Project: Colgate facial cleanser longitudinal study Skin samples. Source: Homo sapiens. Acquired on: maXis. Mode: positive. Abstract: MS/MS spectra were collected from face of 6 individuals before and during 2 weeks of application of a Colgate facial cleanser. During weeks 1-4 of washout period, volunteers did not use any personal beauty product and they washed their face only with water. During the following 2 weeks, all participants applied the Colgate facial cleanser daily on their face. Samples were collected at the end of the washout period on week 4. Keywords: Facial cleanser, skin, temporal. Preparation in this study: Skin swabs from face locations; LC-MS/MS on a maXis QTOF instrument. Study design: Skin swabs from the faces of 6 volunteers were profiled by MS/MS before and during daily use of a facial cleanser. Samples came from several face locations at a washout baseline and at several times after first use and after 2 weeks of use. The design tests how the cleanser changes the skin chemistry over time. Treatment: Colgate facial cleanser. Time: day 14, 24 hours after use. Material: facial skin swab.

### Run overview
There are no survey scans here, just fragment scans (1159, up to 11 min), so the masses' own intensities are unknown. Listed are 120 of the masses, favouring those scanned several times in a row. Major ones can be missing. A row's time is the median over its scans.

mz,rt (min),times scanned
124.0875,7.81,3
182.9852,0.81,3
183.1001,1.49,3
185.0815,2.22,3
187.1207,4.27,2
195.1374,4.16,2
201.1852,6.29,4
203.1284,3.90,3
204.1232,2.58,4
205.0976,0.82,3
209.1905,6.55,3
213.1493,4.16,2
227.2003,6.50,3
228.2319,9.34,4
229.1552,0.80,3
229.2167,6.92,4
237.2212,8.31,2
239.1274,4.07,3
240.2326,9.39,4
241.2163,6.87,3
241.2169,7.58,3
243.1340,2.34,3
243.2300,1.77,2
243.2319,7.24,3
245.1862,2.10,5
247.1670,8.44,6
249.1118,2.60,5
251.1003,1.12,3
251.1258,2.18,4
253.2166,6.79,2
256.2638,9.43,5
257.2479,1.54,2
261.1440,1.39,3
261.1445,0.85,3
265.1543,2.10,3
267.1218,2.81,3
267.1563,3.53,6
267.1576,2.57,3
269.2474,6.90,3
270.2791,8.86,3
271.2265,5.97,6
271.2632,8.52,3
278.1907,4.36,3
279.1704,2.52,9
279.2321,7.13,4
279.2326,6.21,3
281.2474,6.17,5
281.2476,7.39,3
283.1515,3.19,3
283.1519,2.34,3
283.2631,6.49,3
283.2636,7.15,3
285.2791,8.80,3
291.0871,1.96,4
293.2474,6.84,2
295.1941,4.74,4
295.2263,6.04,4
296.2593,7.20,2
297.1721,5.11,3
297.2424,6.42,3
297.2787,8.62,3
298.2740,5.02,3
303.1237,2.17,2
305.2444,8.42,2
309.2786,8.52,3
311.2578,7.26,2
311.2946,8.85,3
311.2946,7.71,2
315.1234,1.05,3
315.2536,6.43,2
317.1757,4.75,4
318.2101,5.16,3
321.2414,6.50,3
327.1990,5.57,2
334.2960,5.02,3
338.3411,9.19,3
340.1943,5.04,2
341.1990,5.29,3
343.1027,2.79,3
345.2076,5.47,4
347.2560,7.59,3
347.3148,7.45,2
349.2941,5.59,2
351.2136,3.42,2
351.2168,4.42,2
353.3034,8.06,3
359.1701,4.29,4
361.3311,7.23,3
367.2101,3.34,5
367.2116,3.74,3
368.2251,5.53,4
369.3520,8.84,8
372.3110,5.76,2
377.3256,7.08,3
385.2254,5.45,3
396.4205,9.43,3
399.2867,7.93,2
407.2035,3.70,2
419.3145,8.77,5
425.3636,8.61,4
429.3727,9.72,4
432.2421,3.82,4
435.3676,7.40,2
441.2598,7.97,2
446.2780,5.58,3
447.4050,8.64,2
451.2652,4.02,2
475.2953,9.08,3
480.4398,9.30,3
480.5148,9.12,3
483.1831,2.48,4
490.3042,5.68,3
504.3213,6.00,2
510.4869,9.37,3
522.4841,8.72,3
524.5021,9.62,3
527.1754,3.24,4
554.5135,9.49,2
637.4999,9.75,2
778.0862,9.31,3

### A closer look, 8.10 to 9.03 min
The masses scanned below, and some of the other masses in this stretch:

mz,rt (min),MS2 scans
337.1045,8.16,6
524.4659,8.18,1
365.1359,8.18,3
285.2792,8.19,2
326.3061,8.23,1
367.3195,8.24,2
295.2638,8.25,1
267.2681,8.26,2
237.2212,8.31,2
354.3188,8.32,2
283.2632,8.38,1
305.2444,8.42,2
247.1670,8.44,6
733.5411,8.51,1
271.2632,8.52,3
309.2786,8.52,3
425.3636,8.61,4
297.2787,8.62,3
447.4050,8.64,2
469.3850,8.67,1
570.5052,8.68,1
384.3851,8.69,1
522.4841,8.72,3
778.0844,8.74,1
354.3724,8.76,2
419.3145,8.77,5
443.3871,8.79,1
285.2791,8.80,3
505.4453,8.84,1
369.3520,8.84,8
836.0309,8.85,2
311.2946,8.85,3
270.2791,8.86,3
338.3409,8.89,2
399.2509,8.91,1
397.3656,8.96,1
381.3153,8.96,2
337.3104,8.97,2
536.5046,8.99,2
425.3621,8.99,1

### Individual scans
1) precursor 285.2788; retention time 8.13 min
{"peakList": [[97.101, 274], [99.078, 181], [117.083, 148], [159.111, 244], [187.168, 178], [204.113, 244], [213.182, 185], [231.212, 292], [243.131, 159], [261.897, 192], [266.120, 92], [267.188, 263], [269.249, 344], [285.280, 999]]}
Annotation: C18H37O2+; most likely C18H36O2 as [M+H]+. No structure assigned.

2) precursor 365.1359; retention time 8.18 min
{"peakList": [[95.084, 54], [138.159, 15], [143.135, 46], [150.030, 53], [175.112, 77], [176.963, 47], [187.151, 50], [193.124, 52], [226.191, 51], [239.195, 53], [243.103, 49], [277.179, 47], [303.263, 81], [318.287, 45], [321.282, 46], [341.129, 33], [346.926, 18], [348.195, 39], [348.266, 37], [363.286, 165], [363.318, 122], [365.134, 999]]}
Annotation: Best ion formula, uncertain: C20H22NaO5+. A better scan would help confirm this.

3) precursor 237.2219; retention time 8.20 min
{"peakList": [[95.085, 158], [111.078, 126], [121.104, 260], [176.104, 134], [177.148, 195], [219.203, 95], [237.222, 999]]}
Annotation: Composition C16H29O+; not identified further. A better scan would help confirm this.

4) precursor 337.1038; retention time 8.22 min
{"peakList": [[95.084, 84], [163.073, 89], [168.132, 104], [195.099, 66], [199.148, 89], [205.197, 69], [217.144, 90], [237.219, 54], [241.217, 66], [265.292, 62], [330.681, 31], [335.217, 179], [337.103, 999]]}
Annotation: Best ion formula, uncertain: C18H18NaO5+. A better scan would help confirm this.

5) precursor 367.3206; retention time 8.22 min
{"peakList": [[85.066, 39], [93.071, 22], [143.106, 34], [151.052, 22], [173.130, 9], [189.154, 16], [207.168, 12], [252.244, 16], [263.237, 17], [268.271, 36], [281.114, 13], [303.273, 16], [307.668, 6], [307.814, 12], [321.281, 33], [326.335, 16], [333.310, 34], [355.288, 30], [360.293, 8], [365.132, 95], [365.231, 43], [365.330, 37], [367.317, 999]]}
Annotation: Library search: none. No formula scored well. Neutral losses: C2H6O to 321.281. Low-mass fragments fit 93.071 C7H9+, 85.066 C5H9O+.

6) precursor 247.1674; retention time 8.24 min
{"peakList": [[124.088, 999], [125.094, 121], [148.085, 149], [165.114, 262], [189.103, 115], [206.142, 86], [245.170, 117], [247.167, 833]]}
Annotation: Best ion formula, uncertain: C12H19N6+. A better scan would help confirm this. Estimated probability 0.87.
Peak assignments: 124.088 C6H10N3+; 165.114 C8H13N4+; 247.167 C12H19N6+ precursor

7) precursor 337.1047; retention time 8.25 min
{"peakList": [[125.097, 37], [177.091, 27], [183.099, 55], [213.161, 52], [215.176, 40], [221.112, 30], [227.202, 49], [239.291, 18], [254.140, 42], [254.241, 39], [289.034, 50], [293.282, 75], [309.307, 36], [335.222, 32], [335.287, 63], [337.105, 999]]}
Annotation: Best ion formula, uncertain: C18H18NaO5+. A better scan would help confirm this.

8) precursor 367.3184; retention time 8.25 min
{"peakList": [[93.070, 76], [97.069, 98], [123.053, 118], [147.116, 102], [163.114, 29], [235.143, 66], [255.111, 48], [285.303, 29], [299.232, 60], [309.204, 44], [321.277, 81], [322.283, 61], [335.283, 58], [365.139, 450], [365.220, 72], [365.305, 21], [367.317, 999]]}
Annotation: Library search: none. No formula scored well. Neutral losses: C2H6O to 321.277. Low-mass fragments fit 93.070 C7H9+.

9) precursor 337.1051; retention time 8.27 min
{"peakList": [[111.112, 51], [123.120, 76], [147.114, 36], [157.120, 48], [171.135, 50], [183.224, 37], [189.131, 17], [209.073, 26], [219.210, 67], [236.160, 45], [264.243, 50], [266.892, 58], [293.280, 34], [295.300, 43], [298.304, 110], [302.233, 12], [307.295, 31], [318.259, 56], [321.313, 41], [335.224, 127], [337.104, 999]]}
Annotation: Best ion formula, uncertain: C18H18NaO5+. A better scan would help confirm this.

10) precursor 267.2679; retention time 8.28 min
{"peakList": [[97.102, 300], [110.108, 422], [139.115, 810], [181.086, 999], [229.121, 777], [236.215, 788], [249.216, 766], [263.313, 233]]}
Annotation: Best ion formula, uncertain: C18H35O+.

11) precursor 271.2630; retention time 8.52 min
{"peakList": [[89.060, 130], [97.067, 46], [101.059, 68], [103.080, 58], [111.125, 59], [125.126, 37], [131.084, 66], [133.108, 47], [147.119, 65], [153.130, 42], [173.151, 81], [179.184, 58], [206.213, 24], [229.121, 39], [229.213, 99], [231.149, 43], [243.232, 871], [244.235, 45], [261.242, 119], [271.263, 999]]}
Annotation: C17H35O2+; most likely C17H34O2 as [M+H]+. No structure assigned. Estimated probability 0.98.
Peak assignments: 101.059 C5H9O2+; 243.232 C15H31O2+; 271.263 C17H35O2+ precursor
Ranked candidates for C17H34O2 [M+H]+: Ethyl pentadecanoate, CCCCCCCCCCCCCCC(=O)OCC, p=46%; not listed, p=54%

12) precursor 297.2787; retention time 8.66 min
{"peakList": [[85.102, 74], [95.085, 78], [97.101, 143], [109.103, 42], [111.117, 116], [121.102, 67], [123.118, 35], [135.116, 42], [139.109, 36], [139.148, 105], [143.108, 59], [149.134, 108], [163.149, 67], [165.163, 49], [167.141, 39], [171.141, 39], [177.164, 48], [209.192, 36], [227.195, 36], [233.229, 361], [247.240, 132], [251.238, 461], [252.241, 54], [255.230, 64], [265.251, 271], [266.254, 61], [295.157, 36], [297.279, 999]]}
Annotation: Composition C19H37O2+; not identified further. Estimated probability 0.99. Likely class: Fatty Acyls.
Peak assignments: 85.102 C6H13+; 95.085 C7H11+; 97.101 C7H13+; 111.117 C8H15+; 135.116 C10H15+; 139.148 C10H19+; 163.149 C12H19+; 165.163 C12H21+; 247.240 C18H31+; 251.238 C17H31O+; 255.230 C16H31O2+; 265.251 C18H33O+; 297.279 C19H37O2+ precursor

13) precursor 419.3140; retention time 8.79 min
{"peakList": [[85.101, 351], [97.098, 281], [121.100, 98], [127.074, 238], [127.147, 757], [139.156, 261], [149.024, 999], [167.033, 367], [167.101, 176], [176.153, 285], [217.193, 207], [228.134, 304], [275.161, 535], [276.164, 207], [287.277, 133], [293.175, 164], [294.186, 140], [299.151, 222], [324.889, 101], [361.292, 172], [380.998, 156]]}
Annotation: Composition C26H43O4+; not identified further. Estimated probability 0.98. Likely class: Benzene and substituted derivatives.
Peak assignments: 85.101 C6H13+; 121.100 C9H13+; 127.074 C7H11O2+; 127.147 C9H19+; 149.024 C8H5O3+; 167.033 C8H7O4+; 293.175 C17H25O4+
Ranked candidates for C26H42O4 [M+H]+: Diisononyl phthalate, CC(C)CCCCCCOC(=O)c1ccccc1C(=O)OCCCCCCC(C)C, p=21%; bis(4,5-dimethylheptyl) benzene-1,2-dicarboxylate, CCC(C)C(C)CCCOC(=O)c1ccccc1C(=O)OCCCC(C)C(C)CC, p=10%; Octyl decyl phthalate, CCCCCCCCCCOC(=O)c1ccccc1C(=O)OCCCCCCCC, p=4%; Bis(3,5,5-trimethylhexyl) phthalate, CC(CCOC(=O)c1ccccc1C(=O)OCCC(C)CC(C)(C)C)CC(C)(C)C, p=3%; not listed, p=62%

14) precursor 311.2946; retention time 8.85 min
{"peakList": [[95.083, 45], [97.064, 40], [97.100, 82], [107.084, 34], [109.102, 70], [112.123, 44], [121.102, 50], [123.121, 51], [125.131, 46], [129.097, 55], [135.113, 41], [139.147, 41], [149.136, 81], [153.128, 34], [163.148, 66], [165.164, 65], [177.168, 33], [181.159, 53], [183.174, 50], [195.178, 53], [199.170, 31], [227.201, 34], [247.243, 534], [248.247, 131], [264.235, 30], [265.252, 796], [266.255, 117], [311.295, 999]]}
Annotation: C20H39O2+; most likely C20H38O2 as [M+H]+. No structure assigned. Estimated probability 0.94.
Peak assignments: 97.064 C6H9O+; 97.100 C7H13+; 109.102 C8H13+; 121.102 C9H13+; 139.147 C10H19+; 153.128 C10H17O+; 163.148 C12H19+; 165.164 C12H21+; 181.159 C12H21O+; 183.174 C12H23O+; 227.201 C14H27O2+; 247.243 C18H31+; 265.252 C18H33O+; 311.295 C20H39O2+ precursor

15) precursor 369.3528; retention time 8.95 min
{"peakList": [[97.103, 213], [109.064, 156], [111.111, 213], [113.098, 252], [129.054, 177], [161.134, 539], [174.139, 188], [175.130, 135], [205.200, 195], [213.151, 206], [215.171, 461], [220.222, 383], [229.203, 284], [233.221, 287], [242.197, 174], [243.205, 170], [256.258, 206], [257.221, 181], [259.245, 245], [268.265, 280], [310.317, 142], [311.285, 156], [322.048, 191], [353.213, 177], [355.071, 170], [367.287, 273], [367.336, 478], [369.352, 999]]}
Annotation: Best ion formula, uncertain: C27H45+. A better scan would help confirm this.

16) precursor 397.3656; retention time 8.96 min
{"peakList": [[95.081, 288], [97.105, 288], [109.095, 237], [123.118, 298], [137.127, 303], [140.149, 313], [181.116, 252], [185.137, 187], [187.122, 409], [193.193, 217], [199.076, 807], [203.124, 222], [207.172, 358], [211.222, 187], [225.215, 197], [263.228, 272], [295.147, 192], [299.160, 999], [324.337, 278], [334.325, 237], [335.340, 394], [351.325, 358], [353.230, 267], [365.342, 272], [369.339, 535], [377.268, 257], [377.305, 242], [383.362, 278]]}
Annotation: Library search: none. No formula scored well. Neutral losses: CH4O to 365.342, C2H6O to 351.325.

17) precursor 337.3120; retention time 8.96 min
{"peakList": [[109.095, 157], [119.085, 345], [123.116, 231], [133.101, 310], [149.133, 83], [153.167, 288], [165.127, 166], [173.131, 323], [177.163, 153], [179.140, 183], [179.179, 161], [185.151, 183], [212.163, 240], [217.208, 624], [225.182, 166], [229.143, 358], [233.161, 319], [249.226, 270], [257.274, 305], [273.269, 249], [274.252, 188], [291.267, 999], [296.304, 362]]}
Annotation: Best ion formula, uncertain: C22H41O2+. A better scan would help confirm this.

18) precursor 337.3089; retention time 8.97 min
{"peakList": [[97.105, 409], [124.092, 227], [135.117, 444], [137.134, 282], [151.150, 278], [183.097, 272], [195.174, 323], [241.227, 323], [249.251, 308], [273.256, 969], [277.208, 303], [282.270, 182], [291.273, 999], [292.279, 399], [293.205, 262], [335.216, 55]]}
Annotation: Composition C22H41O2+; not identified further. Some main peaks are unassigned, so the spectrum may be mixed.

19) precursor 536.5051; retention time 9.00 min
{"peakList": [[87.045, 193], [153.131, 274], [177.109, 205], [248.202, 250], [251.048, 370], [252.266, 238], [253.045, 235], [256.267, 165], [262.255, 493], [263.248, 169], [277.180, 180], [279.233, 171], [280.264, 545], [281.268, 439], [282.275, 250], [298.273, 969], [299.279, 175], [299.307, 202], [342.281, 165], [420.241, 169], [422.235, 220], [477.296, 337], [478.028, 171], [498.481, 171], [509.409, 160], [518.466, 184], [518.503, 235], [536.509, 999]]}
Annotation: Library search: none. Ranked ion formulas (unconfirmed): C34H66NO3+, score 0.49.

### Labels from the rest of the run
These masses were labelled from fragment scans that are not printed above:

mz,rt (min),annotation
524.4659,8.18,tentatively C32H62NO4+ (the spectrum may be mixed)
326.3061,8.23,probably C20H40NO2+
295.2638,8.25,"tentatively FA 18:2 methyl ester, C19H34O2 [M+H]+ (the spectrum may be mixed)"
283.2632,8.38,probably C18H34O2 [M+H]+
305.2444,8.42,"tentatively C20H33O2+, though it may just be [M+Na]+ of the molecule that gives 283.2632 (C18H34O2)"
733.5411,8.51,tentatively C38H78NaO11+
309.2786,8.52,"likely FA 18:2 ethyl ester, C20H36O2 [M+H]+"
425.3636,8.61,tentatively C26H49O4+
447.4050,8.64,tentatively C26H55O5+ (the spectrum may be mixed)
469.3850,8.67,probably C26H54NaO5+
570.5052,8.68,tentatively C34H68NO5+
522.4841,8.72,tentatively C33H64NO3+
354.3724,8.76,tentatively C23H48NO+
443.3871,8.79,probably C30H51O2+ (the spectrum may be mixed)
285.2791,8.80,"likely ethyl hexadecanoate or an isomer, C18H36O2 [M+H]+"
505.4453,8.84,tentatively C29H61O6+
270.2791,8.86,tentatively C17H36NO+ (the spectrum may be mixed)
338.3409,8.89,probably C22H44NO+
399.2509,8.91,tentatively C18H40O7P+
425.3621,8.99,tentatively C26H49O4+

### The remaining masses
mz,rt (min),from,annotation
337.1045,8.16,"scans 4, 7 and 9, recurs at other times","tentatively C18H18NaO5+ (perhaps background, or a peak's tail)"
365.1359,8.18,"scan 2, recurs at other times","tentatively C20H22NaO5+ (perhaps background, or a peak's tail)"
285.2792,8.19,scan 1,probably C18H36O2 [M+H]+
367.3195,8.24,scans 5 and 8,unassigned
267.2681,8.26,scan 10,tentatively C18H35O+
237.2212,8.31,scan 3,probably C16H29O+
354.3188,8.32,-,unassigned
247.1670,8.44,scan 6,tentatively C12H19N6+
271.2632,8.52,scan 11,probably C17H34O2 [M+H]+
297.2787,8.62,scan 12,C19H37O2+
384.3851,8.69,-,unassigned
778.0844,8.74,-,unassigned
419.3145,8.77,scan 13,C26H43O4+
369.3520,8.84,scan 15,tentatively C27H45+
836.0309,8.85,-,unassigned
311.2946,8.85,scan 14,probably C20H38O2 [M+H]+
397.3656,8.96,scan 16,unassigned
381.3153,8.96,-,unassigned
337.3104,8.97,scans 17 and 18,tentatively C22H41O2+
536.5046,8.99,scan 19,unassigned